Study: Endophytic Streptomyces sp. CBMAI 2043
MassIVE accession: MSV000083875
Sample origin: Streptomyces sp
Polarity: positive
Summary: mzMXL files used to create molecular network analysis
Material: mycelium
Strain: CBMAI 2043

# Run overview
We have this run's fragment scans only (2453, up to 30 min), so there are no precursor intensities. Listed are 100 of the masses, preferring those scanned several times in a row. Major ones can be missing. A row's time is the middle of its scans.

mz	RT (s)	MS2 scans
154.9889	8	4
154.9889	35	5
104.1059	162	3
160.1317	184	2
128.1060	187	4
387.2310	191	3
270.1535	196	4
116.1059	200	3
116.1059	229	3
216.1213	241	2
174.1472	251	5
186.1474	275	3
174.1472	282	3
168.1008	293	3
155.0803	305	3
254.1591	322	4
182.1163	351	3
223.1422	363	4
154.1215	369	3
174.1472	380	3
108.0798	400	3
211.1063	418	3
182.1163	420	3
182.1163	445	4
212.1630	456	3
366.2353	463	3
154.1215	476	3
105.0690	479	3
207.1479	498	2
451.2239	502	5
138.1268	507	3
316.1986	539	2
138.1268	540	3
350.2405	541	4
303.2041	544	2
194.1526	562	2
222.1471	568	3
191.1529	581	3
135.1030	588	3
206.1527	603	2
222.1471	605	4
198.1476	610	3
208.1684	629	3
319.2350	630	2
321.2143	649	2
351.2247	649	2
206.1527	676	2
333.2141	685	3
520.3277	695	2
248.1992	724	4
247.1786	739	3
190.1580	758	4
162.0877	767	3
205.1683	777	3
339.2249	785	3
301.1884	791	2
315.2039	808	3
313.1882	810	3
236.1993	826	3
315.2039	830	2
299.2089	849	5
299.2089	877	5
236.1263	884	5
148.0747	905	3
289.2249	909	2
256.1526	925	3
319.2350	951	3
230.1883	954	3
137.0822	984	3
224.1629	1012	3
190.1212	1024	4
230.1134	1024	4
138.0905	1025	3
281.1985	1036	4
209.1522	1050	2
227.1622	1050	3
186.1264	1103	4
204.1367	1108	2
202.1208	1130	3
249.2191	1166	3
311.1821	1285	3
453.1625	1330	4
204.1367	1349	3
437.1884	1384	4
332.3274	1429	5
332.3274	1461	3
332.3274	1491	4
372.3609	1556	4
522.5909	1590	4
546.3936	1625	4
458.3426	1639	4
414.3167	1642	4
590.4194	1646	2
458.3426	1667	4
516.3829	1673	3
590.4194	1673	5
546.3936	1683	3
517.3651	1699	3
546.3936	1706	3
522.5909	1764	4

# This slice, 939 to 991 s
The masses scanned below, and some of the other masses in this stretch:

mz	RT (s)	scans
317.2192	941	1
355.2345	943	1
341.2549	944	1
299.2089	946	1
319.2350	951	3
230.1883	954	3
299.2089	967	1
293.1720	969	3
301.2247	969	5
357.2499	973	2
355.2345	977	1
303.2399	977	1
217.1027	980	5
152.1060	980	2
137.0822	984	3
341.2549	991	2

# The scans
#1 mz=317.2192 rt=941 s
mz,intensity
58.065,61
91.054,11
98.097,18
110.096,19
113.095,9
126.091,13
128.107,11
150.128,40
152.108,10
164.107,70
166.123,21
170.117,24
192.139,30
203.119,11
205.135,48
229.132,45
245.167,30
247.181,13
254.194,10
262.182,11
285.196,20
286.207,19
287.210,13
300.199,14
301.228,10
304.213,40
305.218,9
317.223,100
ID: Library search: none. Tentative formulas, best first: C19H29N2O2+ 0.28. Mass differences fit CH4O to 285.196. Low-mass fragments fit 166.123 C10H16NO+, 164.107 C10H14NO+, 150.128 C10H16N+, 128.107 C7H14NO+, 110.096 C7H12N+, 98.097 C6H12N+, 91.054 C7H7+, 58.065 C3H8N+. Often a marker: 91.054 (benzyl or tropylium); isomers are possible.

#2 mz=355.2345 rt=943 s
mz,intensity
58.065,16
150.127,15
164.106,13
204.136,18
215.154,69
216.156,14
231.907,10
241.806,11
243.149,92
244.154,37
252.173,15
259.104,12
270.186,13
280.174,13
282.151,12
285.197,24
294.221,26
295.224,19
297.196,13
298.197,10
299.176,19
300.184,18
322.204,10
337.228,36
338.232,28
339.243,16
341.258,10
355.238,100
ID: Ion formula probably C22H31N2O2+.
Annotated peaks: 58.065 C3H8N+; 150.127 C10H16N+; 164.106 C10H14NO+; 215.154 C14H19N2+; 243.149 C15H19N2O+; 252.173 C18H22N+; 270.186 C18H24NO+; 285.197 C18H25N2O+; 294.221 C21H28N+; 297.196 C19H25N2O+; 299.176 C18H23N2O2+; 300.184 C18H24N2O2+•; 322.204 C21H26N2O+•; 337.228 C22H29N2O+; 355.238 C22H31N2O2+ precursor

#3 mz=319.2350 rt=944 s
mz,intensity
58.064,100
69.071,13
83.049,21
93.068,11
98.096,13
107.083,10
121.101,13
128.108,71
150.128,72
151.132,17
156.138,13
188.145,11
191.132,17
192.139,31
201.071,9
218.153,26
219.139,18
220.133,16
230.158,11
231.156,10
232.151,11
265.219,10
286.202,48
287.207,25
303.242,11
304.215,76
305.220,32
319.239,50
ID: C19H31N2O2+; most likely C19H30N2O2 as [M+H]+. No structure assigned.
Annotated peaks: 58.064 C3H8N+; 69.071 C5H9+; 83.049 C5H7O+; 98.096 C6H12N+; 121.101 C9H13+; 128.108 C7H14NO+; 150.128 C10H16N+; 156.138 C9H18NO+; 192.139 C12H18NO+; 218.153 C14H20NO+; 220.133 C13H18NO2+; 304.215 C18H28N2O2+•; 319.239 C19H31N2O2+ precursor

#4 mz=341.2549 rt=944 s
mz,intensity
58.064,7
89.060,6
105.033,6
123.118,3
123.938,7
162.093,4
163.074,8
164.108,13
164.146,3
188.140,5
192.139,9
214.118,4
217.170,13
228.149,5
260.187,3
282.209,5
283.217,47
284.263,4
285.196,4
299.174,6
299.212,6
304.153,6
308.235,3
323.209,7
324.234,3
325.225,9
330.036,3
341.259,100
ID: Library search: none. Tentative formulas, best first: C22H33N2O+ 0.16. Mass differences fit C3H6 to 299.212. Low-mass fragments fit 164.108 C10H14NO+, 89.060 C4H9O2+.

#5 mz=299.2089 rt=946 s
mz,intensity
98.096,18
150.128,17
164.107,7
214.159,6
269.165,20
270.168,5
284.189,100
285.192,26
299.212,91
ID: Best formula C19H26N2O as [M+H]+; not identified further.
Annotated peaks: 98.096 C6H12N+; 150.128 C10H16N+; 164.107 C10H14NO+; 214.159 C15H20N+; 269.165 C17H21N2O+; 284.189 C18H24N2O+•; 299.212 C19H27N2O+ precursor

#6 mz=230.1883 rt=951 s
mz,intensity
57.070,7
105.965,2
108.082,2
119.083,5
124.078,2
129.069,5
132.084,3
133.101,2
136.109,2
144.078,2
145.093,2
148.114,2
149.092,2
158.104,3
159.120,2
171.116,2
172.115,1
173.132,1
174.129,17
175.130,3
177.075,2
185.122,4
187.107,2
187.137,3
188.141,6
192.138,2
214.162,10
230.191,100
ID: Ion formula probably C16H24N+.

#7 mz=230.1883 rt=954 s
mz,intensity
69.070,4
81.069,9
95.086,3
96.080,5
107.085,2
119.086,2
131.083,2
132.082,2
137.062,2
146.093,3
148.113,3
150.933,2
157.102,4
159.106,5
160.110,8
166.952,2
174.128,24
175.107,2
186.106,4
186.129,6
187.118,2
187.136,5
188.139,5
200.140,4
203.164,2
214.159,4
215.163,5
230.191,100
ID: Ion formula C16H24N+; adduct and structure open.
Annotated peaks: 69.070 C5H9+; 81.069 C6H9+; 95.086 C7H11+; 107.085 C8H11+; 119.086 C9H11+; 157.102 C12H13+; 174.128 C12H16N+; 187.136 C13H17N+•; 214.159 C15H20N+; 230.191 C16H24N+ precursor
Possible structures for C16H23N [M+H]+ (probability): CC1(C)CCN2CCC(C)(C)c3cccc1c32 6%; 6-propan-2-yl-1,2,3,4,7,8,9,10-octahydrophenanthridine, CC(C)c1nc2c(c3c1CCCC3)CCCC2 4%; something else 90%

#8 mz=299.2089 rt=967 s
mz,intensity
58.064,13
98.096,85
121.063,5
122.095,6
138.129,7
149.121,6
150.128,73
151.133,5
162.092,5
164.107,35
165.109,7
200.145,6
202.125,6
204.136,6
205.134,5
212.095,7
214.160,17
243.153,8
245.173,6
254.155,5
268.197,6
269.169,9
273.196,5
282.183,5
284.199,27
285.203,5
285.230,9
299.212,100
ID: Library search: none. Tentative formulas, best first: C19H27N2O+ 0.94. The first would be C19H26N2O as [M+H]+. Assuming C19H27N2O+: fragments: 273.196 C17H25N2O+, 254.155 C17H20NO+, 214.160 C15H20N+, 205.134 C12H17N2O+, 200.145 C14H18N+, 164.107 C10H14NO+, 162.092 C10H12NO+, 150.128 C10H16N+, 138.129 C9H16N+, 98.096 C6H12N+, 58.064 C3H8N+.

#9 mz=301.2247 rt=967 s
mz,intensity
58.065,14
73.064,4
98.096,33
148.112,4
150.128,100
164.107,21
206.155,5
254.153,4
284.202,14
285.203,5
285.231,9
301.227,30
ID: Ion formula probably C19H29N2O+.
Annotated peaks: 58.065 C3H8N+; 73.064 C4H9O+; 98.096 C6H12N+; 148.112 C10H14N+; 150.128 C10H16N+; 164.107 C10H14NO+; 284.202 C19H26NO+; 301.227 C19H29N2O+ precursor

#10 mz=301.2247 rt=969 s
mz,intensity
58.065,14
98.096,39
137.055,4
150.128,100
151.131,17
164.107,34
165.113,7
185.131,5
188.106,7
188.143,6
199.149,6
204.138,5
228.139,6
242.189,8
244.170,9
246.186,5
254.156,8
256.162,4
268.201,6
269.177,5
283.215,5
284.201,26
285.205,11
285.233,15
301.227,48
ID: Ion formula probably C19H29N2O+.
Annotated peaks: 58.065 C3H8N+; 98.096 C6H12N+; 150.128 C10H16N+; 164.107 C10H14NO+; 188.143 C13H18N+; 204.138 C13H18NO+; 228.139 C15H18NO+; 242.189 C17H24N+; 244.170 C16H22NO+; 246.186 C16H24NO+; 284.201 C19H26NO+; 301.227 C19H29N2O+ precursor

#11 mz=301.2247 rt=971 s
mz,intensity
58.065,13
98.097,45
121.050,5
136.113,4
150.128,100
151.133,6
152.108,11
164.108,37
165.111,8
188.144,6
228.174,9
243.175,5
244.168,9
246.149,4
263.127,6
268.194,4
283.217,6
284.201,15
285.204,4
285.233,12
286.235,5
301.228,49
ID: Ion formula probably C19H29N2O+.
Annotated peaks: 58.065 C3H8N+; 98.097 C6H12N+; 136.113 C9H14N+; 150.128 C10H16N+; 152.108 C9H14NO+; 164.108 C10H14NO+; 188.144 C13H18N+; 228.174 C16H22N+; 243.175 C17H23O+; 244.168 C16H22NO+; 283.217 C19H27N2+; 284.201 C19H26NO+; 301.228 C19H29N2O+ precursor

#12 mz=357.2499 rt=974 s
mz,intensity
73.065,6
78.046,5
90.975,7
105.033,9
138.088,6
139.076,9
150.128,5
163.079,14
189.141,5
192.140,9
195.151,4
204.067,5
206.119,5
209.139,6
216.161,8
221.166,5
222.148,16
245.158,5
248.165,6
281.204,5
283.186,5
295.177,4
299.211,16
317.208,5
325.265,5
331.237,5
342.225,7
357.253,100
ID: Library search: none. Formula: undetermined. Low-mass fragments fit 150.128 C10H16N+, 139.076 C8H11O2+.

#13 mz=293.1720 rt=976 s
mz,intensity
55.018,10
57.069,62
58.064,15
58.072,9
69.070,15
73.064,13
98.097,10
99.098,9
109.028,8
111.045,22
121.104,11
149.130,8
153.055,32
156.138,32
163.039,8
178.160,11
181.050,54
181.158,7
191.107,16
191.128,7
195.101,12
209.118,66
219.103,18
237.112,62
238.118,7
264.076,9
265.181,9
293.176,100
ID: Ion formula probably C17H25O4+. This scan alone may not settle the call.
Annotated peaks: 55.018 C3H3O+; 57.069 C4H9+; 69.070 C5H9+; 73.064 C4H9O+; 109.028 C6H5O2+; 111.045 C6H7O2+; 153.055 C8H9O3+; 163.039 C9H7O3+; 181.050 C9H9O4+; 181.158 C12H21O+; 191.107 C12H15O2+; 191.128 C9H19O4+; 195.101 C11H15O3+; 209.118 C12H17O3+; 219.103 C13H15O3+; 237.112 C13H17O4+; 265.181 C16H25O3+; 293.176 C17H25O4+ precursor

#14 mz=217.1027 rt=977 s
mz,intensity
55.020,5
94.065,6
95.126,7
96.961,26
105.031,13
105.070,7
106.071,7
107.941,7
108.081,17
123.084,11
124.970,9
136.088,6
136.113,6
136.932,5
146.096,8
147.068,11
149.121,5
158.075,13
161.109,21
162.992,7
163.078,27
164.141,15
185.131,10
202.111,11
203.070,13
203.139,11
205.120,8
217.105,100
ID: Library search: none. Formula: undetermined. Low-mass fragments fit 136.113 C9H14N+, 108.081 C7H10N+, 105.070 C8H9+.

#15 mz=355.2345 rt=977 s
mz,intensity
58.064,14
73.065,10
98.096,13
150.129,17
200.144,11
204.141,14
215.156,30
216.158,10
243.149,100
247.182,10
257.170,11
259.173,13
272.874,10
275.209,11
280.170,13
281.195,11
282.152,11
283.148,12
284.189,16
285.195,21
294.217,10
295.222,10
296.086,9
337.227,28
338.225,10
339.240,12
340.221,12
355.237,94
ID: Ion formula probably C22H31N2O2+.
Annotated peaks: 58.064 C3H8N+; 73.065 C4H9O+; 98.096 C6H12N+; 150.129 C10H16N+; 200.144 C14H18N+; 243.149 C15H19N2O+; 247.182 C15H23N2O+; 280.170 C19H22NO+; 284.189 C18H24N2O+•; 285.195 C18H25N2O+; 337.227 C22H29N2O+; 355.237 C22H31N2O2+ precursor

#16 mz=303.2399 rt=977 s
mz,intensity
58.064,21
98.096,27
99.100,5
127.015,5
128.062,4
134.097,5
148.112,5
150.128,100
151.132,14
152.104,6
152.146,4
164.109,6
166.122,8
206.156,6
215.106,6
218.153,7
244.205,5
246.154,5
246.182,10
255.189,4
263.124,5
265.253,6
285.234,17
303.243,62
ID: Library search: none. Tentative formulas, best first: C19H31N2O+ 0.55. The first would be C19H30N2O as [M+H]+. Assuming C19H31N2O+: peaks explained: 285.234 C19H29N2+, 244.205 C17H26N+, 218.153 C14H20NO+, 166.122 C10H16NO+, 150.128 C10H16N+, 148.112 C10H14N+, 134.097 C9H12N+, 98.096 C6H12N+, 58.064 C3H8N+.

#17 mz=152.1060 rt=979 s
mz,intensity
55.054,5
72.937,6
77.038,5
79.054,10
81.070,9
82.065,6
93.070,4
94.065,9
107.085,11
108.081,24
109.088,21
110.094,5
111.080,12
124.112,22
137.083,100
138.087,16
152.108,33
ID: C9H14NO+; most likely C9H13NO as [M+H]+. No structure assigned.
Annotated peaks: 55.054 C4H7+; 77.038 C6H5+; 79.054 C6H7+; 81.070 C6H9+; 82.065 C5H8N+; 93.070 C7H9+; 94.065 C6H8N+; 107.085 C8H11+; 108.081 C7H10N+; 111.080 C7H11O+; 124.112 C8H14N+; 137.083 C8H11NO+•; 152.108 C9H14NO+ precursor

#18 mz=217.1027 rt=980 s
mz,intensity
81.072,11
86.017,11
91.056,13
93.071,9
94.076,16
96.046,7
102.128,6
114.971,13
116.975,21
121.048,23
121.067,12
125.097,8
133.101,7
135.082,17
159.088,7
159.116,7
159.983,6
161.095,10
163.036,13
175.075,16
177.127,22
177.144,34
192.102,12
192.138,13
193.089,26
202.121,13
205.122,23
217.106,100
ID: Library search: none. Formula: undetermined. Low-mass fragments fit 133.101 C10H13+, 102.128 C6H16N+.

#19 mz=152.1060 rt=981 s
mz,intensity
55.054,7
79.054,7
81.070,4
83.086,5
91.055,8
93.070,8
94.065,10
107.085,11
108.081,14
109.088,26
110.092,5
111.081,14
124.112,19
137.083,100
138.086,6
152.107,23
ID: Ion formula C9H14NO+; adduct and structure open.
Annotated peaks: 55.054 C4H7+; 79.054 C6H7+; 81.070 C6H9+; 83.086 C6H11+; 91.055 C7H7+; 93.070 C7H9+; 94.065 C6H8N+; 107.085 C8H11+; 108.081 C7H10N+; 111.081 C7H11O+; 124.112 C8H14N+; 137.083 C8H11NO+•; 152.107 C9H14NO+ precursor

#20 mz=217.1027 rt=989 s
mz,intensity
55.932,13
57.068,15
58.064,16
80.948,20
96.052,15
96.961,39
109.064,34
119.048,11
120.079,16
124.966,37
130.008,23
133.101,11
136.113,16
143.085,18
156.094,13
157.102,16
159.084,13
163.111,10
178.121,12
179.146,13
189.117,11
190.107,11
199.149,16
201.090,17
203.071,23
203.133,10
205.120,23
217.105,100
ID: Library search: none. Formula: undetermined. Low-mass fragments fit 143.085 C11H11+, 136.113 C9H14N+, 133.101 C10H13+.

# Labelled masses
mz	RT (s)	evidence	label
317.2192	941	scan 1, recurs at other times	unlabelled (perhaps background, or a peak's tail)
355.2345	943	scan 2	tentatively C22H31N2O2+
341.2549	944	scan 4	unlabelled
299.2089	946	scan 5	probably C19H26N2O [M+H]+
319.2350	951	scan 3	probably C19H30N2O2 [M+H]+
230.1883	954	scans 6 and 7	tentatively C16H24N+
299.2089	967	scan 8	unlabelled
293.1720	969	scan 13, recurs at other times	tentatively C17H25O4+ (perhaps background, or a peak's tail)
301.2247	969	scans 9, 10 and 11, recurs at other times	tentatively C19H29N2O+ (perhaps background, or a peak's tail)
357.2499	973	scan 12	unlabelled
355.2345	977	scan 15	tentatively C22H31N2O2+
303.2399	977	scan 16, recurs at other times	unlabelled (perhaps background, or a peak's tail)
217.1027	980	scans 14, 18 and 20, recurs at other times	unlabelled (perhaps background, or a peak's tail)
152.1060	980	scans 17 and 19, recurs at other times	probably C9H13NO [M+H]+ (perhaps background, or a peak's tail)
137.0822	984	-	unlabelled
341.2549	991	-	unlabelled